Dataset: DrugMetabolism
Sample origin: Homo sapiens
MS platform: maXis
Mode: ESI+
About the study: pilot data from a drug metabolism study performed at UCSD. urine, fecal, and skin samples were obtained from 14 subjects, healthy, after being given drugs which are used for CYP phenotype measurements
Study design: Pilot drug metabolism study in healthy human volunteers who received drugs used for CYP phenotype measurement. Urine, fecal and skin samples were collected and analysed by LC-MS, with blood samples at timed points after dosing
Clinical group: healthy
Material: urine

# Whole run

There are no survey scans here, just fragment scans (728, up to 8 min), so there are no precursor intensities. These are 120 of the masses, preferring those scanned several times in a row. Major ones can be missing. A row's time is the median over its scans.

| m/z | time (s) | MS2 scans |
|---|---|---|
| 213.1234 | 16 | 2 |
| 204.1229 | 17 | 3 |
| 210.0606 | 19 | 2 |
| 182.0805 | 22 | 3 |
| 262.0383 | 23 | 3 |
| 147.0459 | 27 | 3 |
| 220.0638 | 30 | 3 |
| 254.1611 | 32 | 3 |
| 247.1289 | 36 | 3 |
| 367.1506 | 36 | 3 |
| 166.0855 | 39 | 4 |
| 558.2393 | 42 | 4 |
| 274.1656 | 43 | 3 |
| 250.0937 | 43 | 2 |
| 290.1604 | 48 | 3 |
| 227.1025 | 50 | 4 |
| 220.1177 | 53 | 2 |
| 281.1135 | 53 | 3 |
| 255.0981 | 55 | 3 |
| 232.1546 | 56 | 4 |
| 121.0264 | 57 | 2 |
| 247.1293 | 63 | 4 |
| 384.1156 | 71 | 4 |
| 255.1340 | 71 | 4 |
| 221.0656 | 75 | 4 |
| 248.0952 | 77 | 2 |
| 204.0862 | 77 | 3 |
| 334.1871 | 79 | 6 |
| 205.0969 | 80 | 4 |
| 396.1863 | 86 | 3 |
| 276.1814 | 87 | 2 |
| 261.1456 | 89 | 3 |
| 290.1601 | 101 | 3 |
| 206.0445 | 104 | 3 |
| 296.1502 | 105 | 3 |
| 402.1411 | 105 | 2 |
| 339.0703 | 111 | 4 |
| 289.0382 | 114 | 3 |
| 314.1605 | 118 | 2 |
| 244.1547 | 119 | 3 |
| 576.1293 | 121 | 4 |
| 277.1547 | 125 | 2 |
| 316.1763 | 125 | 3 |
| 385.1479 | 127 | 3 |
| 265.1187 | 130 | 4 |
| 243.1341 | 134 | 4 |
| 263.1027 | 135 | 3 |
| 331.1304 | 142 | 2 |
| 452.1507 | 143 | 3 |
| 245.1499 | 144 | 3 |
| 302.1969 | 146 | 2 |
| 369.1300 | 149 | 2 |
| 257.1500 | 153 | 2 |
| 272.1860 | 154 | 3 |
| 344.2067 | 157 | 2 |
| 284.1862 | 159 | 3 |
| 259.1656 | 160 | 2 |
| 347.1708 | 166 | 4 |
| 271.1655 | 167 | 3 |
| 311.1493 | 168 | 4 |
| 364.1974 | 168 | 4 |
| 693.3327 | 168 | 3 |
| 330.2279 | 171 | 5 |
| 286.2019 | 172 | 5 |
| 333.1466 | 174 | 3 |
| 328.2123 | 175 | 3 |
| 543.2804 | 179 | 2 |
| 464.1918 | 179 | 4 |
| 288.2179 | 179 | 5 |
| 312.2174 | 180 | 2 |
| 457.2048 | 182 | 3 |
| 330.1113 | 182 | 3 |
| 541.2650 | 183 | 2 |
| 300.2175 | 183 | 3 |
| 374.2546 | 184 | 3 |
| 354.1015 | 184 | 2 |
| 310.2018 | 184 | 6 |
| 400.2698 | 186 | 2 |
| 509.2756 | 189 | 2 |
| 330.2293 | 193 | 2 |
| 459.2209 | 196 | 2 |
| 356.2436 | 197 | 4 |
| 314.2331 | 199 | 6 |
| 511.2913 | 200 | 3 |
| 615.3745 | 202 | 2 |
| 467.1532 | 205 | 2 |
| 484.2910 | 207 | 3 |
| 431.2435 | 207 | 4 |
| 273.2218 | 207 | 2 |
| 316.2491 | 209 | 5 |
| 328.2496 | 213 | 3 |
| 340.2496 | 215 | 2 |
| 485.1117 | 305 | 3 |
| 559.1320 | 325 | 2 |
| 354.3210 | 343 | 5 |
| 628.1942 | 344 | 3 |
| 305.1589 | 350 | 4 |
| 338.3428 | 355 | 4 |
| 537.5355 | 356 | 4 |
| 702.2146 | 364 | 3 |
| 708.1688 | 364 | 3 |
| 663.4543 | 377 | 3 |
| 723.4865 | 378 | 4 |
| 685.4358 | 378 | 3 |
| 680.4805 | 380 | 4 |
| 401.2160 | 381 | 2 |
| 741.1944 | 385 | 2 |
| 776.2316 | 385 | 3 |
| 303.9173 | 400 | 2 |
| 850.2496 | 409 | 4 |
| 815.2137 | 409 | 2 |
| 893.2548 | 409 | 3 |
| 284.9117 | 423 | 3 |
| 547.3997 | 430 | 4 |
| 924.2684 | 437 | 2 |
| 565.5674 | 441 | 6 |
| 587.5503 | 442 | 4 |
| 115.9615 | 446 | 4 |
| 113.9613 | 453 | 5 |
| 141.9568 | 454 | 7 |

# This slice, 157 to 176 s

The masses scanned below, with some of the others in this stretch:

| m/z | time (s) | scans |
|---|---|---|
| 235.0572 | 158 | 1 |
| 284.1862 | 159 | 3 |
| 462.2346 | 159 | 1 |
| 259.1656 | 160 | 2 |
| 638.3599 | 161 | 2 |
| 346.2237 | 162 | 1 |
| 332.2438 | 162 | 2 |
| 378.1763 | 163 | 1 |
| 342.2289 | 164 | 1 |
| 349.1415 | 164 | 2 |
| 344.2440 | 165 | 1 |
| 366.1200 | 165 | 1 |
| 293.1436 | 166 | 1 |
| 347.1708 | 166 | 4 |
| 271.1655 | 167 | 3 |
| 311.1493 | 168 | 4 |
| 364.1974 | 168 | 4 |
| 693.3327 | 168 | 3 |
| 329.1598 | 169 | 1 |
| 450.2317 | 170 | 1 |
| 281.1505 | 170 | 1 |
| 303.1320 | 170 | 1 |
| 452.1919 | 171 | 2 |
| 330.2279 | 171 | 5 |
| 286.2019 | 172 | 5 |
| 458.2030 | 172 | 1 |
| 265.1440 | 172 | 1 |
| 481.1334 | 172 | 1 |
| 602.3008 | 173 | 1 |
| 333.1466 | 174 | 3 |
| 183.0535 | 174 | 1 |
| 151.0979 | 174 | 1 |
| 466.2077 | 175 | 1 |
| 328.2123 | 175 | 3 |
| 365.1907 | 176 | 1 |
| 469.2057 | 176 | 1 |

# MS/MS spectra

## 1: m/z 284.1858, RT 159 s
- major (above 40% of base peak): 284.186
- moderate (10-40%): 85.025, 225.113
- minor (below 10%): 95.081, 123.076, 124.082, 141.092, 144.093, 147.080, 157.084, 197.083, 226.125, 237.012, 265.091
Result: Tentative composition C15H26NO4+.

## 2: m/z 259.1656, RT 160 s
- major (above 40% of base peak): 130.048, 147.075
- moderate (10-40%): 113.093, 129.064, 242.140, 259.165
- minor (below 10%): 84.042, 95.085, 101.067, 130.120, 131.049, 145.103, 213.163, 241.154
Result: [M+H]+ of C12H22N2O4; a weak lead is 4-methylhexanoylglutamine, CCC(C)CCC(=O)NC(CCC(N)=O)C(=O)O or something close to it. (p = 0.52).
Annotated peaks:
- 259.165 C12H23N2O4+ (precursor)
- 241.154 C12H21N2O3+ (loss of H2O)
- 147.075 C5H11N2O3+ (loss of C7H12O)
- 130.048 C5H8NO3+ (loss of C7H15NO)
- 129.064 C5H9N2O2+ (loss of C7H14O2)
- 95.085 C7H11+ (loss of C5H12N2O4)
- 84.042 C4H6NO+ (loss of C8H17NO3)

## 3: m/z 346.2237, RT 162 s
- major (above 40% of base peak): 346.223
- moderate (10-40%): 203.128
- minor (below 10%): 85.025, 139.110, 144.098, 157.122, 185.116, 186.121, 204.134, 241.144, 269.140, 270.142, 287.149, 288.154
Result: Tentatively the lipid CAR 10:1;O2 (C17H31NO6, [M+H]+). (p = 0.62).
Annotated peaks:
- 346.223 C17H32NO6+ (precursor)
- 287.149 C14H23O6+ (loss of C3H9N)
- 203.128 C10H19O4+ (loss of C7H13NO2)
- 185.116 C10H17O3+ (loss of C7H15NO3)
- 157.122 C9H17O2+ (loss of C8H15NO4)
- 139.110 C9H15O+

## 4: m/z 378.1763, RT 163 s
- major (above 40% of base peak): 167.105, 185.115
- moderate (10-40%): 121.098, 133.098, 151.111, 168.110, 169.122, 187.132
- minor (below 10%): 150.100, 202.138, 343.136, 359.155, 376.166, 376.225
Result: Tentative composition C16H28NO9+. (p = 0.61).
Annotated peaks:
- 343.136 C16H23O8+ (loss of H2O + NH3)
- 187.132 C10H19O3+ (loss of C6H9NO6)
- 185.115 C10H17O3+ (loss of C6H11NO6)
- 169.122 C10H17O2+
- 167.105 C10H15O2+
- 151.111 C10H15O+

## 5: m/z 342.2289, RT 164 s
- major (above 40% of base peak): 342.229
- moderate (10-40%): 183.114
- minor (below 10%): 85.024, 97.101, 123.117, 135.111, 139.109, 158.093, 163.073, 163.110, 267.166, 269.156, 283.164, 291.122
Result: Small ions: 123.117 C9H15+, 97.101 C7H13+.

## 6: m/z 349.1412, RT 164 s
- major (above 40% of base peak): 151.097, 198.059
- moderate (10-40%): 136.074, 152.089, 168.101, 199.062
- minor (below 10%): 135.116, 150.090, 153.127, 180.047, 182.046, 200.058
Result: Tentative composition C20H22NaO4+. Another ion of the same compound would help confirm this. Some main peaks are unassigned, so the spectrum may be mixed.

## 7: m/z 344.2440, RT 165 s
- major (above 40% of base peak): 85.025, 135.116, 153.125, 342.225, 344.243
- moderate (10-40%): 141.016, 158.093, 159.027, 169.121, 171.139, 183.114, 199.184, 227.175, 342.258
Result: Tentative composition C18H34NO5+. Another ion of the same compound would help confirm this.

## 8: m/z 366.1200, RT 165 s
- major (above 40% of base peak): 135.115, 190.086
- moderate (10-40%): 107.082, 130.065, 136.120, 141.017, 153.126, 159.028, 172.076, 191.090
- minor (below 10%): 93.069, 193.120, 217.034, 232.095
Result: Likely formula C17H19NO8 ([M+H]+, ion C17H20NO8+). A better scan would help confirm this. (p = 0.79).
Annotated peaks:
- 232.095 C13H14NO3+ (loss of C4H6O5)
- 217.034 C8H9O7+ (loss of C9H11NO)
- 193.120 C12H17O2+ (loss of C5H3NO6)
- 190.086 C11H12NO2+ (loss of C6H8O6)
- 172.076 C11H10NO+ (loss of C6H10O7)
- 159.028 C6H7O5+
- 141.017 C6H5O4+
- 135.115 C10H15+
- 130.065 C9H8N+
- 93.069 C7H9+

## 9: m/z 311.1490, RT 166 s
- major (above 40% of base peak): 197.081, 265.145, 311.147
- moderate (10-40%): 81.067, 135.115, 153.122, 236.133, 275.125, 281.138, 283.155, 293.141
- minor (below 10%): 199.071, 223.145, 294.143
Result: The ion is C16H23O6+. A better scan would help confirm this.

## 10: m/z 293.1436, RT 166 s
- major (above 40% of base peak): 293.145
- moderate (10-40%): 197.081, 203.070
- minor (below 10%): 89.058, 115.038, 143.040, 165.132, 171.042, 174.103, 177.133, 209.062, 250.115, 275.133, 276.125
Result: Tentative composition C13H22N2NaO4+. A better scan would help confirm this. (p = 0.67).
Annotated peaks:
- 293.145 C13H22N2NaO4+ (precursor)
- 275.133 C13H20N2NaO3+ (loss of H2O)
- 197.081 C10H13O4+ (loss of C3H9N2Na)
- 177.133 C9H18N2Na+ (loss of C4H4O4)
- 143.040 C3H8N2NaO3+ (loss of C10H14O)
- 115.038 C5H7O3+ (loss of C8H15N2NaO)
- 89.058 C4H9O2+

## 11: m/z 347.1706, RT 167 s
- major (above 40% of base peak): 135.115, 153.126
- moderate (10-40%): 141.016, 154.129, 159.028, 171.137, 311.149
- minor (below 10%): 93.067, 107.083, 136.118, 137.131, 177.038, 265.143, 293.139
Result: Likely formula C16H26O8 ([M+H]+, ion C16H27O8+). (p = 0.72).
Annotated peaks:
- 311.149 C16H23O6+ (loss of 2 H2O)
- 293.139 C16H21O5+ (loss of 3 H2O)
- 265.143 C15H21O4+
- 177.038 C6H9O6+ (loss of C10H18O2)
- 171.137 C10H19O2+ (loss of C6H8O6)
- 159.028 C6H7O5+ (loss of C10H20O3)
- 153.126 C10H17O+ (loss of C6H10O7)
- 141.016 C6H5O4+
- 137.131 C10H17+
- 135.115 C10H15+
- 107.083 C8H11+

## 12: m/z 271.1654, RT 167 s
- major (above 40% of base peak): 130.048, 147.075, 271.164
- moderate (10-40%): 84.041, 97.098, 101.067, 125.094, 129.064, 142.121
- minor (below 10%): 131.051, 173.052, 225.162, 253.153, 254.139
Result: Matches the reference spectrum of FA 8:1 amide of glutamine: C13H22N2O4, ion [M+H]+.
Annotated peaks:
- 271.164 C13H23N2O4+ (precursor)
- 254.139 C13H20NO4+ (loss of NH3)
- 253.153 C13H21N2O3+ (loss of H2O)
- 147.075 C5H11N2O3+ (loss of C8H12O)
- 142.121 C8H16NO+ (loss of C5H7NO3)
- 130.048 C5H8NO3+ (loss of C8H15NO)
- 129.064 C5H9N2O2+ (loss of C8H14O2)
- 125.094 C8H13O+ (loss of C5H10N2O3)

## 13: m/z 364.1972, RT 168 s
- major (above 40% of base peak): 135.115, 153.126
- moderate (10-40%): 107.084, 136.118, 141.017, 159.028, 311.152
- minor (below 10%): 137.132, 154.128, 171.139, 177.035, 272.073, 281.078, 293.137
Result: Elutes with scan 11, and together they fit one molecule, C16H26O8, as [M+H]+ there and [M+NH4]+ here. So this ion is probably C16H30NO8+.
Annotated peaks:
- 293.137 C16H21O5+
- 159.028 C6H7O5+
- 153.126 C10H17O+
- 141.017 C6H5O4+
- 137.132 C10H17+
- 135.115 C10H15+
- 107.084 C8H11+

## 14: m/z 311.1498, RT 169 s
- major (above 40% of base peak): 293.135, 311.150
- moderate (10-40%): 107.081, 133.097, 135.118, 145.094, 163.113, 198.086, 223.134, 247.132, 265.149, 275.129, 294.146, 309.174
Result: Tentative composition C16H23O6+. A better scan would help confirm this.

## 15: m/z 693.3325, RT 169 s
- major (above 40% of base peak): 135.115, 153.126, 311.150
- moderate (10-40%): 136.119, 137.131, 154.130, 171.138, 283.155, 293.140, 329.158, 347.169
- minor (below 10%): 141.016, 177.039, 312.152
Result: Comes out with scan 11, and together they fit one molecule, C16H26O8, as [M+H]+ there and [2M+H]+ here. That would make the ion C32H53O16+.
Annotated peaks:
- 347.169 C16H27O8+
- 329.158 C16H25O7+
- 177.039 C6H9O6+
- 171.138 C10H19O2+
- 153.126 C10H17O+
- 141.016 C6H5O4+
- 137.131 C10H17+
- 135.115 C10H15+

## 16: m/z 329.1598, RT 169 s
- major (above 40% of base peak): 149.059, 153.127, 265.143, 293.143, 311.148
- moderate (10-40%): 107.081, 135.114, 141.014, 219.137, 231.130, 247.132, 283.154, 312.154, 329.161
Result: Tentative composition C16H25O7+. (p = 0.82).
Annotated peaks:
- 329.161 C16H25O7+ (precursor)
- 311.148 C16H23O6+ (loss of H2O)
- 283.154 C15H23O5+ (loss of CH2O2)
- 265.143 C15H21O4+ (loss of CH2O2 + H2O)
- 247.132 C15H19O3+
- 219.137 C14H19O2+ (loss of C2H6O5)
- 153.127 C10H17O+ (loss of C6H8O6)
- 149.059 C9H9O2+ (loss of C7H16O5)
- 135.114 C10H15+ (loss of C6H10O7)

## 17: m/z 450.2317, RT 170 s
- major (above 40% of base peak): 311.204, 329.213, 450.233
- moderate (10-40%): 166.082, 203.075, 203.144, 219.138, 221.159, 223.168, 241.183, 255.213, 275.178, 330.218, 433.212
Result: Tentative formulas, best first: C24H36NO5S+ 0.24.

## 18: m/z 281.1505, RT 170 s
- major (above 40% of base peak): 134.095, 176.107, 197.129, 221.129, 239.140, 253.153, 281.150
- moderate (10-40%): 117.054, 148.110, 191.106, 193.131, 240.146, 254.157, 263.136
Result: The ion is C14H21N2O4+. A better scan would help confirm this. (p = 0.93).
Annotated peaks:
- 281.150 C14H21N2O4+ (precursor)
- 263.136 C14H19N2O3+ (loss of H2O)
- 253.153 C13H21N2O3+ (loss of CO)
- 239.140 C12H19N2O3+ (loss of C2H2O)
- 197.129 C10H17N2O2+ (loss of C4H4O2)
- 193.131 C11H17N2O+ (loss of C3H4O3)
- 191.106 C12H15O2+ (loss of C2H6N2O2)
- 176.107 C11H14NO+ (loss of C3H7NO3)
- 148.110 C10H14N+ (loss of C4H7NO4)
- 134.095 C9H12N+ (loss of C5H9NO4)
- 117.054 C5H9O3+ (loss of C9H12N2O)
Structure candidates for C14H20N2O4 [M+H]+, most likely first:
- CC(=O)NC(CCCCn1c(C)ccc1C=O)C(=O)O (in silico) (0.11)
- CC(=O)NC1C=CC(CCC(NC(C)=O)C(=O)O)C=C1 (0.07)
- CC(=O)NC(CCCCn1cccc1C(C)=O)C(=O)O (in silico) (0.03)
- not listed (0.79)

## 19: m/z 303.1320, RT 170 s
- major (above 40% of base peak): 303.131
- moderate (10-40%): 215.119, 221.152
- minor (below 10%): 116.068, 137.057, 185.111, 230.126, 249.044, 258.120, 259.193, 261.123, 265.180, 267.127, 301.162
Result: The ion is C14H20N2NaO4+. Another ion of the same compound would help confirm this.

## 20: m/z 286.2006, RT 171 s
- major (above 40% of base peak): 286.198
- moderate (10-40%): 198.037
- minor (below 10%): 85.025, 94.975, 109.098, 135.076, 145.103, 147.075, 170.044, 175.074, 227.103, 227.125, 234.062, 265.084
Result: The ion is C15H28NO4+. A better scan would help confirm this.

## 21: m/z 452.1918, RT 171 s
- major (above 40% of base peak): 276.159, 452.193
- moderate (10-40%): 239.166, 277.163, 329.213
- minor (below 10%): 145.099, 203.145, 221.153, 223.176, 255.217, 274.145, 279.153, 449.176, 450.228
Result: Likely formula C22H29NO9 ([M+H]+, ion C22H30NO9+). A better scan would help confirm this. (p = 0.70).
Annotated peaks:
- 452.193 C22H30NO9+ (precursor)
- 276.159 C16H22NO3+ (loss of C6H8O6)
- 221.153 C14H21O2+
- 145.099 C11H13+

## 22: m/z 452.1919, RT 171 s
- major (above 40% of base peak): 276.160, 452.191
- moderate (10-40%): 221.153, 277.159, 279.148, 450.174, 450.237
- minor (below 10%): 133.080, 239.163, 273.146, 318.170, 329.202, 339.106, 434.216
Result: Tentative composition C22H30NO9+. A better scan would help confirm this. (p = 0.71).
Annotated peaks:
- 452.191 C22H30NO9+ (precursor)
- 339.106 C16H19O8+ (loss of C6H11NO)
- 318.170 C18H24NO4+ (loss of C4H6O5)
- 277.159 C20H21O+
- 276.160 C16H22NO3+ (loss of C6H8O6)
- 273.146 C17H21O3+ (loss of C5H9NO6)
- 239.163 C14H23O3+
- 221.153 C14H21O2+

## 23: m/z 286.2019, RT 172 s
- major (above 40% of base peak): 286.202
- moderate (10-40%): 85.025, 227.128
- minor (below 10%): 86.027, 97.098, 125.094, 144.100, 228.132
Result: The ion is C15H28NO4+.

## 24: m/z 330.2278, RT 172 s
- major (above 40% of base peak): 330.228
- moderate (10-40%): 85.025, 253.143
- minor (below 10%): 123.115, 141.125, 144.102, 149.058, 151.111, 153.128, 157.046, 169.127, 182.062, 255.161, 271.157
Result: Tentative composition C17H32NO5+.

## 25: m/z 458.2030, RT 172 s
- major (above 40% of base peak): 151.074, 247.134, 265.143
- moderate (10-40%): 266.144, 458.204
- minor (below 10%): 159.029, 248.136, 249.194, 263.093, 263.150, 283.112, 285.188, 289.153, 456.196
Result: The ion is C21H32NO10+. (p = 0.98).
Annotated peaks:
- 265.143 C15H21O4+ (loss of C6H11NO6)
- 159.029 C6H7O5+
- 151.074 C9H11O2+

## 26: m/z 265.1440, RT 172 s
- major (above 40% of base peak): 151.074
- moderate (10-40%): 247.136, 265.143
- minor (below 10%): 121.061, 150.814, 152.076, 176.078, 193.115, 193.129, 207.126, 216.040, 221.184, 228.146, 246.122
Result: Tentative composition C15H21O4+. May be an in-source fragment. (p = 0.83).
Annotated peaks:
- 265.143 C15H21O4+ (precursor)
- 151.074 C9H11O2+ (loss of C6H10O2)

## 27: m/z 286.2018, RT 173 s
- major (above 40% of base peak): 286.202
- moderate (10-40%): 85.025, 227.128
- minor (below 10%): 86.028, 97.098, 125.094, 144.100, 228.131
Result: The ion is C15H28NO4+.

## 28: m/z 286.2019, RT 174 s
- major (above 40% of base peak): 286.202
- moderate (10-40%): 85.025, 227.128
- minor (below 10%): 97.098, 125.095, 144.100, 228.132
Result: The ion is C15H28NO4+.

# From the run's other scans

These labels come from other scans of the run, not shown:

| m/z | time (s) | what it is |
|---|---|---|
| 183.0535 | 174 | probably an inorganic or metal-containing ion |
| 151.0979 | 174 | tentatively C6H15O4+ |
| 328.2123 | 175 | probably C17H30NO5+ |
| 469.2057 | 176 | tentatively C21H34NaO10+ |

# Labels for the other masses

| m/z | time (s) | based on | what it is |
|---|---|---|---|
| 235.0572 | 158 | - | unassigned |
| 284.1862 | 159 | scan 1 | tentatively C15H26NO4+ |
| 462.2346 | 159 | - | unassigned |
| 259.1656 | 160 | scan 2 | tentatively 4-methylhexanoylglutamine or an isomer, C12H22N2O4 [M+H]+ |
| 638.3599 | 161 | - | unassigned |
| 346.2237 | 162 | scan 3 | tentatively CAR 10:1;O2, C17H31NO6 [M+H]+ |
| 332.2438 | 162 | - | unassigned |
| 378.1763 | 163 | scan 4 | tentatively C16H28NO9+ |
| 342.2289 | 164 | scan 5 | unassigned |
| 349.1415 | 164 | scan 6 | tentatively C20H22NaO4+ (the spectrum may be mixed) |
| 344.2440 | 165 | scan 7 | tentatively C18H34NO5+ |
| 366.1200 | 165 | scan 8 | probably C17H19NO8 [M+H]+ |
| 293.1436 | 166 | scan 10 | tentatively C13H22N2NaO4+ |
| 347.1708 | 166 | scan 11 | probably C16H26O8 [M+H]+ |
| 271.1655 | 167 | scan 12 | putatively FA 8:1 amide of glutamine, C13H22N2O4 [M+H]+ |
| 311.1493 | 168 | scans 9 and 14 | probably C16H23O6+ |
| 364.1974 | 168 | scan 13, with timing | probably [M+NH4]+ of the molecule that gives 347.1708 (C16H26O8) |
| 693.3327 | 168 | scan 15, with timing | probably [2M+H]+ of the molecule that gives 347.1708 (C16H26O8) |
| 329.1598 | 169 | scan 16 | tentatively C16H25O7+ |
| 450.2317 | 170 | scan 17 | unassigned |
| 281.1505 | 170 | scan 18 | probably C14H21N2O4+ |
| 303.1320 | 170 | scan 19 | probably C14H20N2NaO4+ |
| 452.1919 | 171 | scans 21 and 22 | probably C22H29NO9 [M+H]+ |
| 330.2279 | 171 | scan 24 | tentatively C17H32NO5+ |
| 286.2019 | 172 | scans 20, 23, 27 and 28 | probably C15H28NO4+ |
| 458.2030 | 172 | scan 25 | C21H32NO10+ |
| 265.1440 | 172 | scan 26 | tentatively C15H21O4+ |
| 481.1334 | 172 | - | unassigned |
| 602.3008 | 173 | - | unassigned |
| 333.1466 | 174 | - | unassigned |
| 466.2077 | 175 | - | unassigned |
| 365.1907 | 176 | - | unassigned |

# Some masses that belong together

- At 166 s, 3 masses probably come from one molecule, C16H26O8: 347.1708 [M+H]+, 364.1974 [M+NH4]+ and 693.3327 [2M+H]+.